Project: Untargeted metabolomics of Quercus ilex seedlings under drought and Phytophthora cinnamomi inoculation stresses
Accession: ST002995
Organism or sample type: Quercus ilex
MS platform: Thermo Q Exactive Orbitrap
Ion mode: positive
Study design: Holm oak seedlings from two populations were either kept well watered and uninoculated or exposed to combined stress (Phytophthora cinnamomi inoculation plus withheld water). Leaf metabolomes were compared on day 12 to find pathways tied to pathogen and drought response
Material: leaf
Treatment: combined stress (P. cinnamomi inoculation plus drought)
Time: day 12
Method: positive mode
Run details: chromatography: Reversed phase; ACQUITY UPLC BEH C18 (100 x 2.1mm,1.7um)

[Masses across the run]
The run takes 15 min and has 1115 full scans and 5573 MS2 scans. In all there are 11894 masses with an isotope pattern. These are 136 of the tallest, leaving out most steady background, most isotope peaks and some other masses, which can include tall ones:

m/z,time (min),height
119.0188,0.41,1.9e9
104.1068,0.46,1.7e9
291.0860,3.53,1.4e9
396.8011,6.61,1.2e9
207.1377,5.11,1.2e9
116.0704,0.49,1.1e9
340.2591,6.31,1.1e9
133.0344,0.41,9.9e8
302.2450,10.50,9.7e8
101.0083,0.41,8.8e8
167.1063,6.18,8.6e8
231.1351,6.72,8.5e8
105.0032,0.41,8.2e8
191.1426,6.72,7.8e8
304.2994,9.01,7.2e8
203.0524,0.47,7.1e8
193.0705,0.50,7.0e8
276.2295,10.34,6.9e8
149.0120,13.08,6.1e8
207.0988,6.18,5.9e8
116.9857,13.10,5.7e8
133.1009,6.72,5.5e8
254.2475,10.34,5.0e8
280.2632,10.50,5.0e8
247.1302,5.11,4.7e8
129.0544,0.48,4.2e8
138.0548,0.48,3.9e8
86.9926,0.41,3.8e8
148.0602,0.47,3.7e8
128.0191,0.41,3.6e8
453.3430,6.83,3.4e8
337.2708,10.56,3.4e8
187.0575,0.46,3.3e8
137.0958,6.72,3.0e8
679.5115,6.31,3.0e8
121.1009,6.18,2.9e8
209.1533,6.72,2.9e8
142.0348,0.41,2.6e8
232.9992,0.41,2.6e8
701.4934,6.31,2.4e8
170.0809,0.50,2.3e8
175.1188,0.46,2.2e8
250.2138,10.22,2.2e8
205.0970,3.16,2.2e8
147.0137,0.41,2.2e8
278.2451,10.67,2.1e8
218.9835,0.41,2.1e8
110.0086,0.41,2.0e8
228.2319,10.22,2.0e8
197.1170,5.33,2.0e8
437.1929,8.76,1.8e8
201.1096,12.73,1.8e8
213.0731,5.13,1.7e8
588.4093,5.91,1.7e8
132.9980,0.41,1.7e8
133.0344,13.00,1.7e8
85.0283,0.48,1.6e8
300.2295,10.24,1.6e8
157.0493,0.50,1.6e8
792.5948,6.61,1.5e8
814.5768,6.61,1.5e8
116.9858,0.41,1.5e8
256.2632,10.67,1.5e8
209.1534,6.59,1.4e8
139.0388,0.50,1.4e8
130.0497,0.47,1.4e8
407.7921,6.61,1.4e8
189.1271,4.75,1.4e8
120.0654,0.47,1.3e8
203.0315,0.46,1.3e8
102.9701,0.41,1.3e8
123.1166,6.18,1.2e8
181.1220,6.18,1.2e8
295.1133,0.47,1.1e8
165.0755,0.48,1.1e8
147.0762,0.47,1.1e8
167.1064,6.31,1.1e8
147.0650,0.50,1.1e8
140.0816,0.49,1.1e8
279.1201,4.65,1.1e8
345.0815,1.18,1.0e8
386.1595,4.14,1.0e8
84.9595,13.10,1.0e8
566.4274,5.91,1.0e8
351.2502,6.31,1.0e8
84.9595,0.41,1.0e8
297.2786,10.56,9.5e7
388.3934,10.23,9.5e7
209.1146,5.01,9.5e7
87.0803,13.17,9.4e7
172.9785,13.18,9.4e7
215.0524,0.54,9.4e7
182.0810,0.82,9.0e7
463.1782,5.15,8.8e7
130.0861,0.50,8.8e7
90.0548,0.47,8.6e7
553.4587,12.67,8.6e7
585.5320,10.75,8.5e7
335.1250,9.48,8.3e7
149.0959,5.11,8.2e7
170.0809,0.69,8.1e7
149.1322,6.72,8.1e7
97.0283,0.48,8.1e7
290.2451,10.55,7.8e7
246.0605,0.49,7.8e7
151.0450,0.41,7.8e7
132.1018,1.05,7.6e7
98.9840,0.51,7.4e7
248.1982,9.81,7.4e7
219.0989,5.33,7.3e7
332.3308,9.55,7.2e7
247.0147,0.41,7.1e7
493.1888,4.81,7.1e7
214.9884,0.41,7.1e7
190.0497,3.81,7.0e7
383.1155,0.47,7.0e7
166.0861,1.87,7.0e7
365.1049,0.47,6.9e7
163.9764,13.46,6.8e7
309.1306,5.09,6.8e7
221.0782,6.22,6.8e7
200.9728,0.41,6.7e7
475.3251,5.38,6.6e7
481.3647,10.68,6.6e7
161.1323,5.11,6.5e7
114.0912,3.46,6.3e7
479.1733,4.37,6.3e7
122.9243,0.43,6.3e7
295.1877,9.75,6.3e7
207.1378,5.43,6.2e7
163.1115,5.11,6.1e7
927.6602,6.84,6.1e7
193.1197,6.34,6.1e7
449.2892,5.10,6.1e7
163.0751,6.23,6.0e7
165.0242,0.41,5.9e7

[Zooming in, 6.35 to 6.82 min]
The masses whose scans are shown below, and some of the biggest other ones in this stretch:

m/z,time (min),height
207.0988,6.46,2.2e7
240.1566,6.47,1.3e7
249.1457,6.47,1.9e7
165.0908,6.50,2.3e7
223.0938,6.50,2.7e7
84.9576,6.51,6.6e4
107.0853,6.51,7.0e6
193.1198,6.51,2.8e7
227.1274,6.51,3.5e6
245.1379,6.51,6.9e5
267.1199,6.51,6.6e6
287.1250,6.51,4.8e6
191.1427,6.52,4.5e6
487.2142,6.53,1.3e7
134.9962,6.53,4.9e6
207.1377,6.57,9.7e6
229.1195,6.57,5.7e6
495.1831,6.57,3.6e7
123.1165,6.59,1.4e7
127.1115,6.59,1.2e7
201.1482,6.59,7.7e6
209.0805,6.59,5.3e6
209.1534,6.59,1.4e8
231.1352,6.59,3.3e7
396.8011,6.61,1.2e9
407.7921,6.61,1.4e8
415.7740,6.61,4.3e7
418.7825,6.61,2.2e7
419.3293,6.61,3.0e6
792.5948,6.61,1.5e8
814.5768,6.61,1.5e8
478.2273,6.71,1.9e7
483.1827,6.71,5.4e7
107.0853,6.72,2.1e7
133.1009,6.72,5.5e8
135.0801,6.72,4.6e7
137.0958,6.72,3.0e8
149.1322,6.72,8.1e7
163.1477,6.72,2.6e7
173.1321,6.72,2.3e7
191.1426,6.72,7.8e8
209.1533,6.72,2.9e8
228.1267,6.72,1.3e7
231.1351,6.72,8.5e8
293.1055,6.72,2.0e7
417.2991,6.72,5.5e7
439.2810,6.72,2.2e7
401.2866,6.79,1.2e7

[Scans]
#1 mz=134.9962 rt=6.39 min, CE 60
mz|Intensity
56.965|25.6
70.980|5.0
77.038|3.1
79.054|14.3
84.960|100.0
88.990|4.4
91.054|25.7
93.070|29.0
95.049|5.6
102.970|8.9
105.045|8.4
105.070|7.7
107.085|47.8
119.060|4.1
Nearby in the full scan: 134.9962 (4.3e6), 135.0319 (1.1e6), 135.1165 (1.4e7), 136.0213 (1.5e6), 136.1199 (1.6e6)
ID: Reads as inorganic or metal-containing ion. Estimated probability 0.80. The spectrum may be mixed.

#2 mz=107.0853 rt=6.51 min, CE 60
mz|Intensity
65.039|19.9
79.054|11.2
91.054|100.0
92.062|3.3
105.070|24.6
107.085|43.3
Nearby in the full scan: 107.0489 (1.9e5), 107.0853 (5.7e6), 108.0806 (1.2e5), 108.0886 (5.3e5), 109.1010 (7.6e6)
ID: The ion is C8H11+. Estimated probability 1.00.
Peak assignments:
- 65.039: C5H5+ (loss of C3H6)
- 79.054: C6H7+ (loss of C2H4)
- 91.054: C7H7+ (loss of CH4)
- 107.085: precursor

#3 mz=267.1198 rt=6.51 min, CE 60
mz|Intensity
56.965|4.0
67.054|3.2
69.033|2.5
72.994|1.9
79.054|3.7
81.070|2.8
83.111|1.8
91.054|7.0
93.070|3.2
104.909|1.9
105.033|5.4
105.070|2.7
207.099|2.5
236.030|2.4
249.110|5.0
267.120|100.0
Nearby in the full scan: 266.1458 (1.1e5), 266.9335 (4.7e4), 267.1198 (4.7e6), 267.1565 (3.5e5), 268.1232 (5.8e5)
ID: Tentative composition C12H20NaO5+. The call may need more than this one scan. Estimated probability 0.61.
Peak assignments:
- 67.054: C5H7+
- 69.033: C4H5O+ (loss of C8H15NaO4)
- 79.054: C6H7+ (loss of C6H13NaO5)
- 81.070: C6H9+ (loss of C6H11NaO5)
- 91.054: C7H7+
- 93.070: C7H9+ (loss of C5H11NaO5)
- 105.033: C7H5O+
- 105.070: C8H9+
- 207.099: C10H16NaO3+ (loss of C2H4O2)
- 249.110: C12H18NaO4+ (loss of H2O)
- 267.120: precursor

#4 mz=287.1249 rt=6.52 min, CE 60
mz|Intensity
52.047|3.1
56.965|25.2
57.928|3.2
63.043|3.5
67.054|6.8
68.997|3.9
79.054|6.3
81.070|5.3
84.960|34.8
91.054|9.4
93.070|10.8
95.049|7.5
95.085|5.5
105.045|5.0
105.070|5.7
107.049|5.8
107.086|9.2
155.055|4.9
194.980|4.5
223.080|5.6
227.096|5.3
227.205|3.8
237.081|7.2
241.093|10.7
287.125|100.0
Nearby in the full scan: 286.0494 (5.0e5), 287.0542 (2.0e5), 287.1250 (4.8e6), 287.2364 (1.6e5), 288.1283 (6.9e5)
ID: Tentative composition C15H20NaO4+. The call may need more than this one scan.

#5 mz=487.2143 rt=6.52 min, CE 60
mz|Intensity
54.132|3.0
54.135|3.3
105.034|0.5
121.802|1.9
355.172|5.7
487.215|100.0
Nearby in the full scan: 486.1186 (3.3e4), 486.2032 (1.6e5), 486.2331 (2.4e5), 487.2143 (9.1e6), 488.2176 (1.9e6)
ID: The ion is C21H36NaO11+. This scan alone may not settle the call.

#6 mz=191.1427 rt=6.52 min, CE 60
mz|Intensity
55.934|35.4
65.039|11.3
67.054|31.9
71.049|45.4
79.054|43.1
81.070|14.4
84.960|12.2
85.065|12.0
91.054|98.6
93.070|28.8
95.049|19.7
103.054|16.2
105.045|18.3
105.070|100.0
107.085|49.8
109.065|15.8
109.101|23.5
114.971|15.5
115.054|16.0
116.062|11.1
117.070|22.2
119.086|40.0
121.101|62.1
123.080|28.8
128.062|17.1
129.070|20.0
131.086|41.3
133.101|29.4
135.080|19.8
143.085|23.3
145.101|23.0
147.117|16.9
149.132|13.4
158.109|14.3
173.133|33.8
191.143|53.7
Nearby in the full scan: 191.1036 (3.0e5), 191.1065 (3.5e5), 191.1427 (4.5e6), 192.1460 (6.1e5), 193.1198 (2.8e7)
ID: The ion is C13H19O+. Estimated probability 1.00.
Peak assignments:
- 65.039: C5H5+ (loss of C8H14O)
- 67.054: C5H7+ (loss of C8H12O)
- 71.049: C4H7O+ (loss of C9H12)
- 79.054: C6H7+ (loss of C7H12O)
- 81.070: C6H9+ (loss of C7H10O)
- 85.065: C5H9O+ (loss of C8H10)
- 91.054: C7H7+ (loss of C6H12O)
- 93.070: C7H9+ (loss of C6H10O)
- 95.049: C6H7O+ (loss of C7H12)
- 103.054: C8H7+ (loss of C5H12O)
- 105.070: C8H9+ (loss of C5H10O)
- 107.085: C8H11+ (loss of C5H8O)
- 109.065: C7H9O+ (loss of C6H10)
- 109.101: C8H13+ (loss of C5H6O)
- 116.062: C9H8+•
- 117.070: C9H9+ (loss of C4H10O)
- 119.086: C9H11+ (loss of C4H8O)
- 121.101: C9H13+ (loss of C4H6O)
- 123.080: C8H11O+ (loss of C5H8)
- 129.070: C10H9+
- 131.086: C10H11+ (loss of C3H8O)
- 133.101: C10H13+ (loss of C3H6O)
- 135.080: C9H11O+ (loss of C4H8)
- 143.085: C11H11+
- 145.101: C11H13+ (loss of C2H6O)
- 147.117: C11H15+ (loss of C2H4O)
- 149.132: C11H17+ (loss of C2H2O)
- 158.109: C12H14+•
- 173.133: C13H17+ (loss of H2O)
- 191.143: precursor

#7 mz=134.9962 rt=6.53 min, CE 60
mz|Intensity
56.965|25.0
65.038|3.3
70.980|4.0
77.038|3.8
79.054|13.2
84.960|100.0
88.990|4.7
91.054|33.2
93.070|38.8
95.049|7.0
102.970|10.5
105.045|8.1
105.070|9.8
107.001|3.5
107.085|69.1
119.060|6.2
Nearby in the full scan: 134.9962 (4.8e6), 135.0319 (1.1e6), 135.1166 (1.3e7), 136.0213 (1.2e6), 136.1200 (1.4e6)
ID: Reads as inorganic or metal-containing ion. Estimated probability 0.80. The spectrum may be mixed.

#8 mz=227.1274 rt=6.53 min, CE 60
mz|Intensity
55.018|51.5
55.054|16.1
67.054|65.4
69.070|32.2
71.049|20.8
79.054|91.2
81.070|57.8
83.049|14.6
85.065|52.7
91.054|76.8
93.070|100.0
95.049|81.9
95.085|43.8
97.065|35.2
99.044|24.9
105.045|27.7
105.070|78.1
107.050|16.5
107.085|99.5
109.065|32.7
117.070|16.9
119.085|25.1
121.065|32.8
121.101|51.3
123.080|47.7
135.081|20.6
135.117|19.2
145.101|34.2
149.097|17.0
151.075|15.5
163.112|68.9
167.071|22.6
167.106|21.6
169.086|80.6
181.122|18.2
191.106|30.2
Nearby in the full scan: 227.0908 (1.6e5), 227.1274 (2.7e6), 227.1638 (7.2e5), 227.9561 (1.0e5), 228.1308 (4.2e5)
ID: C12H19O4+; most likely C12H18O4 as [M+H]+. No structure assigned. Estimated probability 0.84.
Chance of each structure for C12H18O4 [M+H]+:
- 5-[4-(5-oxooxolan-2-yl)butyl]oxolan-2-one, O=C1CCC(CCCCC2CCC(=O)O2)O1, p=11%
- not listed, p=89%
Peak assignments:
- 55.018: C3H3O+ (loss of C9H16O3)
- 55.054: C4H7+ (loss of C8H12O4)
- 67.054: C5H7+ (loss of C7H12O4)
- 69.070: C5H9+ (loss of C7H10O4)
- 71.049: C4H7O+ (loss of C8H12O3)
- 79.054: C6H7+ (loss of C6H12O4)
- 81.070: C6H9+ (loss of C6H10O4)
- 83.049: C5H7O+ (loss of C7H12O3)
- 85.065: C5H9O+ (loss of C7H10O3)
- 91.054: C7H7+ (loss of C5H12O4)
- 93.070: C7H9+ (loss of C5H10O4)
- 95.049: C6H7O+ (loss of C6H12O3)
- 95.085: C7H11+ (loss of C5H8O4)
- 97.065: C6H9O+ (loss of C6H10O3)
- 99.044: C5H7O2+ (loss of C7H12O2)
- 105.070: C8H9+ (loss of C4H10O4)
- 107.050: C7H7O+ (loss of C5H12O3)
- 107.085: C8H11+ (loss of C4H8O4)
- 109.065: C7H9O+ (loss of C5H10O3)
- 117.070: C9H9+
- 119.085: C9H11+ (loss of C3H8O4)
- 121.065: C8H9O+ (loss of C4H10O3)
- 121.101: C9H13+ (loss of C3H6O4)
- 123.080: C8H11O+ (loss of C4H8O3)
- 135.081: C9H11O+ (loss of C3H8O3)
- 135.117: C10H15+ (loss of C2H4O4)
- 145.101: C11H13+
- 149.097: C10H13O+ (loss of C2H6O3)
- 151.075: C9H11O2+ (loss of C3H8O2)
- 163.112: C11H15O+ (loss of CH2O2 + H2O)
- 167.071: C9H11O3+ (loss of C3H8O)
- 167.106: C10H15O2+ (loss of C2H4O2)
- 169.086: C9H13O3+ (loss of C3H6O)
- 181.122: C11H17O2+ (loss of CH2O2)
- 191.106: C12H15O2+ (loss of 2 H2O)

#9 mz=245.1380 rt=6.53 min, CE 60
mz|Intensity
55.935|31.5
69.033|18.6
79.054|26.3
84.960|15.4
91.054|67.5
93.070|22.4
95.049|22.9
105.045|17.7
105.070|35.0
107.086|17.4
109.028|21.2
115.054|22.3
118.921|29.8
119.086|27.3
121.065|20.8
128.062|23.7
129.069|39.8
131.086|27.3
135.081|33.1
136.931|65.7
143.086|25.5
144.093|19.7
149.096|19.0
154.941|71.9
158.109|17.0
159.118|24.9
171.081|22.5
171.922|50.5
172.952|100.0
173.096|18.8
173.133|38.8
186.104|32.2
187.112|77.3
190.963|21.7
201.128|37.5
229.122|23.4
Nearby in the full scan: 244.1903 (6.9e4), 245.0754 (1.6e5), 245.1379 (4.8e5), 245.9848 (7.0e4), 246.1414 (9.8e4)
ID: The ion is C12H21O5+. This ion alone may not settle the call.

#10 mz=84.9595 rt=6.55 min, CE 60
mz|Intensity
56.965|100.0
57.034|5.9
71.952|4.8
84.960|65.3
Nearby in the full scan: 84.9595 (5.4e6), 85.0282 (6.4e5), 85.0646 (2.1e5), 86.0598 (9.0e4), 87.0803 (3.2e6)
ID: Reads as inorganic or metal-containing ion. Estimated probability 0.80.

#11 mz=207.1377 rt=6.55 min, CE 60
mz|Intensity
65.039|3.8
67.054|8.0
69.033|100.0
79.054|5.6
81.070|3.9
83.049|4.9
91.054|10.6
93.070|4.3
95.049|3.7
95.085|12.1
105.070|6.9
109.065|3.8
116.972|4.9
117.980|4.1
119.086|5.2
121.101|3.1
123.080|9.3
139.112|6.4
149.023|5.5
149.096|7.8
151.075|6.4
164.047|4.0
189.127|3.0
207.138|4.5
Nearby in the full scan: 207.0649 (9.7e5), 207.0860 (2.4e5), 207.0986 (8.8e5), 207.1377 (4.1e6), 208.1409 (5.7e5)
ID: The ion is C13H19O2+. Estimated probability 1.00.
Peak assignments:
- 67.054: C5H7+ (loss of C8H12O2)
- 69.033: C4H5O+ (loss of C9H14O)
- 79.054: C6H7+ (loss of C7H12O2)
- 83.049: C5H7O+ (loss of C8H12O)
- 91.054: C7H7+ (loss of C6H12O2)
- 93.070: C7H9+ (loss of C6H10O2)
- 95.085: C7H11+ (loss of C6H8O2)
- 105.070: C8H9+ (loss of C5H10O2)
- 119.086: C9H11+ (loss of C4H8O2)
- 123.080: C8H11O+ (loss of C5H8O)
- 139.112: C9H15O+ (loss of C4H4O)
- 149.096: C10H13O+ (loss of C3H6O)
- 151.075: C9H11O2+ (loss of C4H8)
- 207.138: precursor

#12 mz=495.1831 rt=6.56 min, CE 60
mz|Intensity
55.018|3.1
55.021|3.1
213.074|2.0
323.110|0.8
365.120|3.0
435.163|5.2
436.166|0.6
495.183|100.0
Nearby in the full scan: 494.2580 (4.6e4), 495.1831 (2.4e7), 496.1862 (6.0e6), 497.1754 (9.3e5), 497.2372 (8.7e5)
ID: C22H32NaO11+; most likely C22H32O11 as [M+Na]+. No structure assigned. Estimated probability 0.88.
Peak assignments:
- 55.018: C3H3O+
- 213.074: C8H14NaO5+
- 323.110: C14H20NaO7+ (loss of C8H12O4)
- 365.120: C16H22NaO8+ (loss of C6H10O3)
- 435.163: C20H28NaO9+ (loss of C2H4O2)
- 495.183: precursor

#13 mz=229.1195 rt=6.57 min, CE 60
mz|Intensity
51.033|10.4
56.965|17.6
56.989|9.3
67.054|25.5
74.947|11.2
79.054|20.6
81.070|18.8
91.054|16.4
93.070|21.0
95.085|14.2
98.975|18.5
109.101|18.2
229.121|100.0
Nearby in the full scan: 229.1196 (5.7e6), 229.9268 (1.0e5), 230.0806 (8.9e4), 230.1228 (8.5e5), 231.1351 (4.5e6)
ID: The ion is C13H18NaO2+. This ion alone may not settle the call. Estimated probability 0.98.
Peak assignments:
- 67.054: C5H7+ (loss of C8H11NaO2)
- 79.054: C6H7+ (loss of C7H11NaO2)
- 81.070: C6H9+ (loss of C7H9NaO2)
- 91.054: C7H7+ (loss of C6H11NaO2)
- 93.070: C7H9+ (loss of C6H9NaO2)
- 95.085: C7H11+ (loss of C6H7NaO2)
- 109.101: C8H13+ (loss of C5H5NaO2)
- 229.121: precursor

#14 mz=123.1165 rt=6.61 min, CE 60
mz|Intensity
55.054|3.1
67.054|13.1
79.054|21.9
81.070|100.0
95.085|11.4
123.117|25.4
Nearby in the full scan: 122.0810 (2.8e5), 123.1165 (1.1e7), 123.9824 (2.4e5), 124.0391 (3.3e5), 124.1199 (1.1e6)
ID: The ion is C9H15+. Estimated probability 1.00.
Peak assignments:
- 67.054: C5H7+ (loss of C4H8)
- 79.054: C6H7+ (loss of C3H8)
- 81.070: C6H9+ (loss of C3H6)
- 95.085: C7H11+ (loss of C2H4)
- 123.117: precursor

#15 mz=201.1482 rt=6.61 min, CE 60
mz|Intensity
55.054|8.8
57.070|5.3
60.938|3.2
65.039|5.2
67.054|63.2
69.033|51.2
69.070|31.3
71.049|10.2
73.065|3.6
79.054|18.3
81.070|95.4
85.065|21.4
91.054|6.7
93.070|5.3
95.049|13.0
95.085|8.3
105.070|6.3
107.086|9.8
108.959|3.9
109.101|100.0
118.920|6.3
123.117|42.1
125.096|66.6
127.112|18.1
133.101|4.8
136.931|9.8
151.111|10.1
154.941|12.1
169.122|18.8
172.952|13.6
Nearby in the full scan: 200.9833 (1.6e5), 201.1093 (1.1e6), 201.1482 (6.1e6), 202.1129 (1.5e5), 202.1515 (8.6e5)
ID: C11H21O3+; most likely C11H20O3 as [M+H]+. No structure assigned. Estimated probability 0.95.
Peak assignments:
- 55.054: C4H7+ (loss of C7H14O3)
- 57.070: C4H9+ (loss of C7H12O3)
- 65.039: C5H5+
- 67.054: C5H7+ (loss of C6H14O3)
- 69.033: C4H5O+ (loss of C7H16O2)
- 69.070: C5H9+ (loss of C6H12O3)
- 71.049: C4H7O+ (loss of C7H14O2)
- 79.054: C6H7+
- 81.070: C6H9+ (loss of C5H12O3)
- 85.065: C5H9O+ (loss of C6H12O2)
- 91.054: C7H7+
- 93.070: C7H9+
- 95.049: C6H7O+
- 95.085: C7H11+ (loss of C4H10O3)
- 105.070: C8H9+
- 107.086: C8H11+
- 109.101: C8H13+ (loss of C3H8O3)
- 123.117: C9H15+ (loss of C2H6O3)
- 125.096: C8H13O+ (loss of C3H8O2)
- 127.112: C8H15O+ (loss of C3H6O2)
- 133.101: C10H13+
- 151.111: C10H15O+
- 169.122: C10H17O2+ (loss of CH4O)

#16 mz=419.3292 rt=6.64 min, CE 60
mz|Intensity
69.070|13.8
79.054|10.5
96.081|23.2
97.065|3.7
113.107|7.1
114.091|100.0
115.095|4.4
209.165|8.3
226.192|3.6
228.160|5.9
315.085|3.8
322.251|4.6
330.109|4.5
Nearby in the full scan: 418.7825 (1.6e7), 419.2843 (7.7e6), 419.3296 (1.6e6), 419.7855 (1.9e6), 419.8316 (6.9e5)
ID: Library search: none. No formula scored well. By mass alone: 114.091 C6H12NO+, 113.107 C6H13N2+, 96.081 C6H10N+, 79.054 C6H7+, 69.070 C5H9+. The spectrum may be mixed.

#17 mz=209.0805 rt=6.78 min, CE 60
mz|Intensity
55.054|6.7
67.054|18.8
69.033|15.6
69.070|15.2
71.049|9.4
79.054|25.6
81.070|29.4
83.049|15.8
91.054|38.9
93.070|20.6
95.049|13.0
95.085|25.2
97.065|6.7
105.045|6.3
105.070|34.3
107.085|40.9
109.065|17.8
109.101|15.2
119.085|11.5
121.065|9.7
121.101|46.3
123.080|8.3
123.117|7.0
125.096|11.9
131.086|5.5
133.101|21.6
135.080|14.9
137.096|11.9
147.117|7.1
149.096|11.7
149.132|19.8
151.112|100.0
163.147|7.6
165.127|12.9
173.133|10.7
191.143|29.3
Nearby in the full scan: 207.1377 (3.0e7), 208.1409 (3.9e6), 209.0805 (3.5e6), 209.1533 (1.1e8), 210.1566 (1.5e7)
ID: The ion is C11H13O4+. Estimated probability 0.99. The spectrum may be mixed.
Peak assignments:
- 55.054: C4H7+ (loss of C7H6O4)
- 67.054: C5H7+ (loss of C6H6O4)
- 69.033: C4H5O+ (loss of C7H8O3)
- 69.070: C5H9+ (loss of C6H4O4)
- 71.049: C4H7O+ (loss of C7H6O3)
- 79.054: C6H7+ (loss of C5H6O4)
- 81.070: C6H9+ (loss of C5H4O4)
- 83.049: C5H7O+ (loss of C6H6O3)
- 91.054: C7H7+ (loss of C4H6O4)
- 93.070: C7H9+ (loss of C4H4O4)
- 95.049: C6H7O+ (loss of C5H6O3)
- 95.085: C7H11+ (loss of C4H2O4)
- 97.065: C6H9O+ (loss of C5H4O3)
- 105.070: C8H9+ (loss of C3H4O4)
- 107.085: C8H11+ (loss of C3H2O4)
- 109.065: C7H9O+ (loss of C4H4O3)
- 109.101: C8H13+ (loss of C3O4)
- 119.085: C9H11+ (loss of C2H2O4)
- 121.065: C8H9O+ (loss of C3H4O3)
- 121.101: C9H13+ (loss of C2O4)
- 123.080: C8H11O+ (loss of C3H2O3)
- 125.096: C8H13O+ (loss of C3O3)
- 131.086: C10H11+ (loss of CH2O4)
- 135.080: C9H11O+ (loss of C2H2O3)
- 137.096: C9H13O+ (loss of C2O3)

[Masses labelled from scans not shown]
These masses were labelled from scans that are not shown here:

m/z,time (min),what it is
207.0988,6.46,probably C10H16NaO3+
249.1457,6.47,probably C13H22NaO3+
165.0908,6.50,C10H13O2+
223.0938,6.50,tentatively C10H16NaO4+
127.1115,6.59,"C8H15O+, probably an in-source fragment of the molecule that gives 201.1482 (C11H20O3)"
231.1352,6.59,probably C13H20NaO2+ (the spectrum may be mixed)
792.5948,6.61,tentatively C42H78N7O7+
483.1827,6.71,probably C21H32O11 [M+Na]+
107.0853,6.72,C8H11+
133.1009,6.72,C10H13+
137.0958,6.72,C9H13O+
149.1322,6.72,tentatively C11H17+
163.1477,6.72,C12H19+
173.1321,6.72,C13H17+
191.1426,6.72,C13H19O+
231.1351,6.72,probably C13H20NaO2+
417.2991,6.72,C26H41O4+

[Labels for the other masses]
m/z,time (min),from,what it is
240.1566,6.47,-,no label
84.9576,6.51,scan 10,probably an inorganic or metal-containing ion
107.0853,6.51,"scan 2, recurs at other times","C8H11+ (perhaps background, or a peak's tail)"
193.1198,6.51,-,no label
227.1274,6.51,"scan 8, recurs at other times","probably C12H18O4 [M+H]+ (perhaps background, or a peak's tail)"
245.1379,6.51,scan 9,probably C12H21O5+
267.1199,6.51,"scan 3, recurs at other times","tentatively C12H20NaO5+ (perhaps background, or a peak's tail)"
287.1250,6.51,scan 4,tentatively C15H20NaO4+
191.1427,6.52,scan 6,C13H19O+
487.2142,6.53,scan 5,probably C21H36NaO11+
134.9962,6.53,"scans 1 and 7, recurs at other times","probably an inorganic or metal-containing ion (perhaps background, or a peak's tail)"
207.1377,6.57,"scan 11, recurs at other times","C13H19O2+ (perhaps background, or a peak's tail)"
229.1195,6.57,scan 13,probably C13H18NaO2+
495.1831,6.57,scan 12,probably C22H32O11 [M+Na]+
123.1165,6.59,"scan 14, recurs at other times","C9H15+ (perhaps background, or a peak's tail)"
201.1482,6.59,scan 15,probably C11H20O3 [M+H]+
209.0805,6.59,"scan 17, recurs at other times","C11H13O4+ (the spectrum may be mixed) (perhaps background, or a peak's tail)"
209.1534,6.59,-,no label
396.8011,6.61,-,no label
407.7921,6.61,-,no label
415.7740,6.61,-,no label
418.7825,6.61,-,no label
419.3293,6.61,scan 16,no label
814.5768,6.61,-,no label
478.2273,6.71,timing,probably [M+NH4]+ of the molecule that gives 483.1827 (C21H32O11)
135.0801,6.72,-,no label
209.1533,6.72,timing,probably [M+H]+ of the molecule that gives 231.1351 (C13H20O2)
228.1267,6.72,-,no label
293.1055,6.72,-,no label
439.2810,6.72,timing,probably [2M+Na]+ of the molecule that gives 231.1351 (C13H20O2)
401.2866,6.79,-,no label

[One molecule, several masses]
- At 6.59 min, 2 masses probably come from one molecule, C11H20O3: 201.1482 [M+H]+ and 127.1115 fragment.
- At 6.71 min, 2 masses probably come from one molecule, C21H32O11: 483.1827 [M+Na]+ and 478.2273 [M+NH4]+.
- At 6.72 min, 3 masses probably come from one molecule, C13H20O2: 231.1351 [M+Na]+, 209.1533 [M+H]+ and 439.2810 [2M+Na]+.